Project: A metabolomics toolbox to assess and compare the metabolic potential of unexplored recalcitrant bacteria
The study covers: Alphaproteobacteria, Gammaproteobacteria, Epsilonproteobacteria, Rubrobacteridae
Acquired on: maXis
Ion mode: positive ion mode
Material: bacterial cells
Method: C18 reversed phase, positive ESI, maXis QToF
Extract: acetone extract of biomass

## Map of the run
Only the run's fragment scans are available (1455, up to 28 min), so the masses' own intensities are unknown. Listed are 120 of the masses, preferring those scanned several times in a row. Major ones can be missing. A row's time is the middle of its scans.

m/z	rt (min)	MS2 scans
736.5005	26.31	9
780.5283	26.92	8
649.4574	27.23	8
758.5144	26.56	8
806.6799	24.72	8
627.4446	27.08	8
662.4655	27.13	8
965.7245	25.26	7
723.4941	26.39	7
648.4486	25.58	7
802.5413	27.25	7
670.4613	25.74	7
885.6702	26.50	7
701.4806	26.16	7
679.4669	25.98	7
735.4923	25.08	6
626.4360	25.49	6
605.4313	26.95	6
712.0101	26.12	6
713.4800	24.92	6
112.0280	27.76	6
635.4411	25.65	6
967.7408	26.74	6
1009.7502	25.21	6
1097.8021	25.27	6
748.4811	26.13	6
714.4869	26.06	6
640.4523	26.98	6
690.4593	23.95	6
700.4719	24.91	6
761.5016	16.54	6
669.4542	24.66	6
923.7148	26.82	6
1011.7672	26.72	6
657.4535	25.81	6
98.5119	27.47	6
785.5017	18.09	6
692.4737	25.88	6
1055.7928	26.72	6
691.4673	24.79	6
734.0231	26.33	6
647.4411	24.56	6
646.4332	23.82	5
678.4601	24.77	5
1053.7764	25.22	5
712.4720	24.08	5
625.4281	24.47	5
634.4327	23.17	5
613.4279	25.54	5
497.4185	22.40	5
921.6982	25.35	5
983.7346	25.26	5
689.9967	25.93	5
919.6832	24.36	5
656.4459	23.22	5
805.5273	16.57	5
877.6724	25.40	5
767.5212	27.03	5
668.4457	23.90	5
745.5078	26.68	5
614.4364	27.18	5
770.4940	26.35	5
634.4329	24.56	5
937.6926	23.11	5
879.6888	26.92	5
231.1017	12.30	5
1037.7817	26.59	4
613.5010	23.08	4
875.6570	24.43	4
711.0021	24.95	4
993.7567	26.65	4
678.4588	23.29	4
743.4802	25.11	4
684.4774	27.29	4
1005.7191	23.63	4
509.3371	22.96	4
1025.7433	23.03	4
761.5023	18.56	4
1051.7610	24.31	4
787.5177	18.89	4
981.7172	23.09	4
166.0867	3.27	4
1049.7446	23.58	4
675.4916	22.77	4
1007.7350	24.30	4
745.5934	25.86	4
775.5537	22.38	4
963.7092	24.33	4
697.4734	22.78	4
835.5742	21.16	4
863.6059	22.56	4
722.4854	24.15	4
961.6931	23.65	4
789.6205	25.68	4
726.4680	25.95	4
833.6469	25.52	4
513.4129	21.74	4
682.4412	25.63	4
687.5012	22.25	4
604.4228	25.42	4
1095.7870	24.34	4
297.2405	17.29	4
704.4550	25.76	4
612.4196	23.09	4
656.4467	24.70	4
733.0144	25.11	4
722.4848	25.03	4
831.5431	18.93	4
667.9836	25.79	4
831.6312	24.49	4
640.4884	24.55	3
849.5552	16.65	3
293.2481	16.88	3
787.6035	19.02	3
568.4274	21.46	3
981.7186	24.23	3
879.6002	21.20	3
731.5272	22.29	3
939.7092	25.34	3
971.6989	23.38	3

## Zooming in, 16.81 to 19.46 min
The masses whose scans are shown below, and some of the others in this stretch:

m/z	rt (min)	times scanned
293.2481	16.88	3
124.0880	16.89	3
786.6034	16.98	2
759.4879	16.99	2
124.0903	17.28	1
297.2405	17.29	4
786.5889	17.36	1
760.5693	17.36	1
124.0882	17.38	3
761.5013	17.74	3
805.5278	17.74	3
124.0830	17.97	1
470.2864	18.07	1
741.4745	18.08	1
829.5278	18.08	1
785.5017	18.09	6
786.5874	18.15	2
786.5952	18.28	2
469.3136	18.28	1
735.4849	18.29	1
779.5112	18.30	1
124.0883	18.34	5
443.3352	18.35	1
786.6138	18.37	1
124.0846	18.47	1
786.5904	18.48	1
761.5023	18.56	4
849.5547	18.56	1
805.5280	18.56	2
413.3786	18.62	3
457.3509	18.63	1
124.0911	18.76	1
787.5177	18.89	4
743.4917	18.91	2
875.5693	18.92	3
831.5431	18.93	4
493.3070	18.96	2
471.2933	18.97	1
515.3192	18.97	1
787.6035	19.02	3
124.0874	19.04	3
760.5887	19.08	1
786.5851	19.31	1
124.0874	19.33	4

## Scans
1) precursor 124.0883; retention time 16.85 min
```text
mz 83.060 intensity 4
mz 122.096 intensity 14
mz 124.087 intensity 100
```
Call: Tentative composition C6H10N3+.

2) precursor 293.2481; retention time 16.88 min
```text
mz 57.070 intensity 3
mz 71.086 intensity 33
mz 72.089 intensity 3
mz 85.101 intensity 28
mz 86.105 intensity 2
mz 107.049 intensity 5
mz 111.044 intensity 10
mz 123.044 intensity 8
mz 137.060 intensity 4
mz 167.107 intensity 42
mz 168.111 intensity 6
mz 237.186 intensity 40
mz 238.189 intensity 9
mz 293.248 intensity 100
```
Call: C19H33O2+; most likely C19H32O2 as [M+H]+. No structure assigned. (p = 0.97).
Annotated peaks: 293.248 = precursor; 237.186 = C15H25O2+; 167.107 = C10H15O2+; 137.060 = C8H9O2+; 123.044 = C7H7O2+; 111.044 = C6H7O2+; 107.049 = C7H7O+; 85.101 = C6H13+; 71.086 = C5H11+; 57.070 = C4H9+

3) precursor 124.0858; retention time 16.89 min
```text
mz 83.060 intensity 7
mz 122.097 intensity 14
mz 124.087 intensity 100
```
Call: Tentative composition C6H10N3+. A better scan would help confirm this.

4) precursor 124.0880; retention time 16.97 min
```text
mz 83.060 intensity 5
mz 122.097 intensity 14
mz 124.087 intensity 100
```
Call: Tentative composition C6H10N3+.

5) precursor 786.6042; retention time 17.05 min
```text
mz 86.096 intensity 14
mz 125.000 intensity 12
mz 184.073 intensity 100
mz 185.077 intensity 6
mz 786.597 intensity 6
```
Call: Lipid: PC 36:2 (C44H84NO8P, [M+H]+). Only the total of carbons and double bonds is known.
Annotated peaks: 786.597 = precursor; 125.000 = C2H6O4P+; 86.096 = C5H12N+

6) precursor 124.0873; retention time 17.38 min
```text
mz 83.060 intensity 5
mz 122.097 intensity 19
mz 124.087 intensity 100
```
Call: Tentative composition C6H10N3+.

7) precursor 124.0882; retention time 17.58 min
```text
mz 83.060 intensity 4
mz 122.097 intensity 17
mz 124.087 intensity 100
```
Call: Tentative composition C6H10N3+.

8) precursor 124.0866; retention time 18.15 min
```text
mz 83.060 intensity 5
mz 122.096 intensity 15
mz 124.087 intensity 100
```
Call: Tentative composition C6H10N3+. A better scan would help confirm this.

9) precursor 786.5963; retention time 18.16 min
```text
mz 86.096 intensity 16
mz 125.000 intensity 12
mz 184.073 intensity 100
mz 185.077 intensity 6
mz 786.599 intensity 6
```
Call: Composition C44H85NO8P+; not identified further. (p = 1.00).
Annotated peaks: 786.599 = precursor; 184.073 = C5H15NO4P+; 125.000 = C2H6O4P+; 86.096 = C5H12N+

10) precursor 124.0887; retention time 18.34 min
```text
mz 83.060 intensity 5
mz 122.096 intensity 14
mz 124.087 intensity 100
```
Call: Tentative composition C6H10N3+. A better scan would help confirm this.

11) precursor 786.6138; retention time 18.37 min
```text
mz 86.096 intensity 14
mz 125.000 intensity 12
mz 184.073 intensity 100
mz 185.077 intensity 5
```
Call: Composition C44H85NO8P+; not identified further. (p = 1.00).
Annotated peaks: 184.073 = C5H15NO4P+; 125.000 = C2H6O4P+; 86.096 = C5H12N+

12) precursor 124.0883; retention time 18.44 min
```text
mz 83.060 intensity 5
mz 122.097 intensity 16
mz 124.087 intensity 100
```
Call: Tentative composition C6H10N3+.

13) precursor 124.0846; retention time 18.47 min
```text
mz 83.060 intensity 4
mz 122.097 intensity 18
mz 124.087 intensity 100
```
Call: C6H10N3+; most likely C6H9N3 as [M+H]+. No structure assigned.

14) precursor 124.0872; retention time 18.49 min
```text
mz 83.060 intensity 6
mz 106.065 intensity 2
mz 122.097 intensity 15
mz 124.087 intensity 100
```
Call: Tentative composition C6H10N3+.

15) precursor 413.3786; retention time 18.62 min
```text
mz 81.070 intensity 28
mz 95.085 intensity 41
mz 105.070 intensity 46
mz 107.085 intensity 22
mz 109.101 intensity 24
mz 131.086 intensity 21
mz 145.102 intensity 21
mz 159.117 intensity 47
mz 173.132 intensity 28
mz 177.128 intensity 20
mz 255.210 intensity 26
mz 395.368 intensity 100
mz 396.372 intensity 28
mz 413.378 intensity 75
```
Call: Composition C29H49O+; not identified further. (p = 1.00). Likely class: Steroids and steroid derivatives.
Annotated peaks: 413.378 = precursor; 395.368 = C29H47+; 255.210 = C19H27+; 177.128 = C12H17O+; 173.132 = C13H17+; 159.117 = C12H15+; 145.102 = C11H13+; 131.086 = C10H11+; 109.101 = C8H13+; 107.085 = C8H11+; 105.070 = C8H9+; 95.085 = C7H11+; 81.070 = C6H9+

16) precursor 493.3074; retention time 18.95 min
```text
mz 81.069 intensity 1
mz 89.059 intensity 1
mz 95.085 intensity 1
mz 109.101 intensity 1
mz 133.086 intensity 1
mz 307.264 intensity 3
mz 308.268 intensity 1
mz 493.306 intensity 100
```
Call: Tentative composition C30H41N2O4+. A better scan would help confirm this. (p = 0.76).
Annotated peaks: 493.306 = precursor; 307.264 = C20H35O2+; 109.101 = C8H13+; 95.085 = C7H11+; 81.069 = C6H9+

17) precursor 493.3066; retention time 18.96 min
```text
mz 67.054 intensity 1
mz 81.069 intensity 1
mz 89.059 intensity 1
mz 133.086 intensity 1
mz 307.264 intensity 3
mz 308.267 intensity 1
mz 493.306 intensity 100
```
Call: Tentative composition C30H41N2O4+. A better scan would help confirm this. (p = 0.76).
Annotated peaks: 493.306 = precursor; 307.264 = C20H35O2+; 81.069 = C6H9+; 67.054 = C5H7+

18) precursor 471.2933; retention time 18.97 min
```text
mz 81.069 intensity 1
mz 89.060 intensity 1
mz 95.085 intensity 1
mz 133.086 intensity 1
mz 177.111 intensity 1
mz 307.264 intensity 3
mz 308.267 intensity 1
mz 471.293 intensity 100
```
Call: By mass alone: 89.060 C4H9O2+. Possible markers: 89.060 (polyethylene glycol unit). Formula candidates: C25H43O8+, score 0.30.

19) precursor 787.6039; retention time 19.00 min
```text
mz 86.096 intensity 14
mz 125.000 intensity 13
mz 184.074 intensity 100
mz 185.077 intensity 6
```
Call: Tentative composition C44H85NO8P+. What was isolated is the M+1 isotope of that ion. (p = 0.82)

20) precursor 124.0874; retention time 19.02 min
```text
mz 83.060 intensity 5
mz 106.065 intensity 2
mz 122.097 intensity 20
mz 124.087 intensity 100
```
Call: C6H10N3+; most likely C6H9N3 as [M+H]+. No structure assigned.

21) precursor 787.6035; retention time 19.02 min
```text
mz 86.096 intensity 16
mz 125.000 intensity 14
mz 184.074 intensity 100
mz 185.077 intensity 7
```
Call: Tentative composition C44H85NO8P+. (p = 0.86) Likely class: Glycerophospholipids. What was isolated is the M+1 isotope of that ion.

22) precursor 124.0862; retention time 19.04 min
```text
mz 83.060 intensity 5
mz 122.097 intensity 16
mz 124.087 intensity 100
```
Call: Tentative composition C6H10N3+.

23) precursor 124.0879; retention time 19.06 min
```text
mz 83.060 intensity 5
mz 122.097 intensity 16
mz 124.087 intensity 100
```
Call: Tentative composition C6H10N3+.

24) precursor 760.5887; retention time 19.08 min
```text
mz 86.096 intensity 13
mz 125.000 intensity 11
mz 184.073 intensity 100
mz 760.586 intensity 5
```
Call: [M+H]+ of PC 34:1, C42H82NO8P (rule-based lipid annotation).
Annotated peaks: 760.586 = precursor; 125.000 = C2H6O4P+; 86.096 = C5H12N+

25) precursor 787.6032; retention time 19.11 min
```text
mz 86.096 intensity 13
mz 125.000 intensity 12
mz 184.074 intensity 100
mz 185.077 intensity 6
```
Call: Tentative composition C44H85NO8P+. (p = 0.86) Likely class: Glycerophospholipids. What was isolated is the M+1 isotope of that ion.

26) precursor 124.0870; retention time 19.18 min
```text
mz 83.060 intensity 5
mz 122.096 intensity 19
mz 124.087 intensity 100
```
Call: Tentative composition C6H10N3+.

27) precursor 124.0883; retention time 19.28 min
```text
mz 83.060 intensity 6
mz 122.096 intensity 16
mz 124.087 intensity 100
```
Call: Tentative composition C6H10N3+.

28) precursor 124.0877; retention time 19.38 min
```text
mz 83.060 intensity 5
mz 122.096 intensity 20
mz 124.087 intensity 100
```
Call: Tentative composition C6H10N3+.

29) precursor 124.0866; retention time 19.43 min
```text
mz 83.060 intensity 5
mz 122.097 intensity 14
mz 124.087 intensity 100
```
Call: Tentative composition C6H10N3+. A better scan would help confirm this.

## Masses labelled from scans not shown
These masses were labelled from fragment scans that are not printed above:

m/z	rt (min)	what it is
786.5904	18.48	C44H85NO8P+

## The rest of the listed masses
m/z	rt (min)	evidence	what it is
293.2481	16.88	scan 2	probably C19H32O2 [M+H]+
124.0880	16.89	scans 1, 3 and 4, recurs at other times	tentatively C6H10N3+ (perhaps background, or a peak's tail)
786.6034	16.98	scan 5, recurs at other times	PC 36:2, C44H84NO8P [M+H]+ (perhaps background, or a peak's tail)
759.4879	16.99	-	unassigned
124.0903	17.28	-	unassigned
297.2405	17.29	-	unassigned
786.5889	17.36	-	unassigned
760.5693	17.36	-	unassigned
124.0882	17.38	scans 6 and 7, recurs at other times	tentatively C6H10N3+ (perhaps background, or a peak's tail)
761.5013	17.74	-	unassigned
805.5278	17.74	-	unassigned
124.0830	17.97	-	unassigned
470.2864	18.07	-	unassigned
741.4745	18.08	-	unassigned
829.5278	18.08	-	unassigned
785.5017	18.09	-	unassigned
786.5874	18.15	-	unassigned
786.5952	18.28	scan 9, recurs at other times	C44H85NO8P+ (perhaps background, or a peak's tail)
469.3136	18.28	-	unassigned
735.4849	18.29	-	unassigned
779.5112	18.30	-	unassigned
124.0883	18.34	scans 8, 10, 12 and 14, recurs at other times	tentatively C6H10N3+ (perhaps background, or a peak's tail)
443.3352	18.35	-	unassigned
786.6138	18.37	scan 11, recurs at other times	C44H85NO8P+ (perhaps background, or a peak's tail)
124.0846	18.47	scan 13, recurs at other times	probably C6H9N3 [M+H]+ (perhaps background, or a peak's tail)
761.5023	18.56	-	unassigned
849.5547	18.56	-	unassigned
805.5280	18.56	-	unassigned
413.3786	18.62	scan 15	C29H49O+
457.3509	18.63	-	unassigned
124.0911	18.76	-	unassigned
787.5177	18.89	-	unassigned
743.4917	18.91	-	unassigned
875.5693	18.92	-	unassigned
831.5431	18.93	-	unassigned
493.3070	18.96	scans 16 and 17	tentatively C30H41N2O4+
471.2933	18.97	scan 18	unassigned
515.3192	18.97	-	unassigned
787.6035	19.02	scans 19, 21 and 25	perhaps an isotope peak of C44H85NO8P+
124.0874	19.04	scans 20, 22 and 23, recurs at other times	probably C6H9N3 [M+H]+ (perhaps background, or a peak's tail)
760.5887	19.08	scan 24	PC 34:1, C42H82NO8P [M+H]+
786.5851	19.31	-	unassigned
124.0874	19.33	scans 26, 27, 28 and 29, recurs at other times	tentatively C6H10N3+ (perhaps background, or a peak's tail)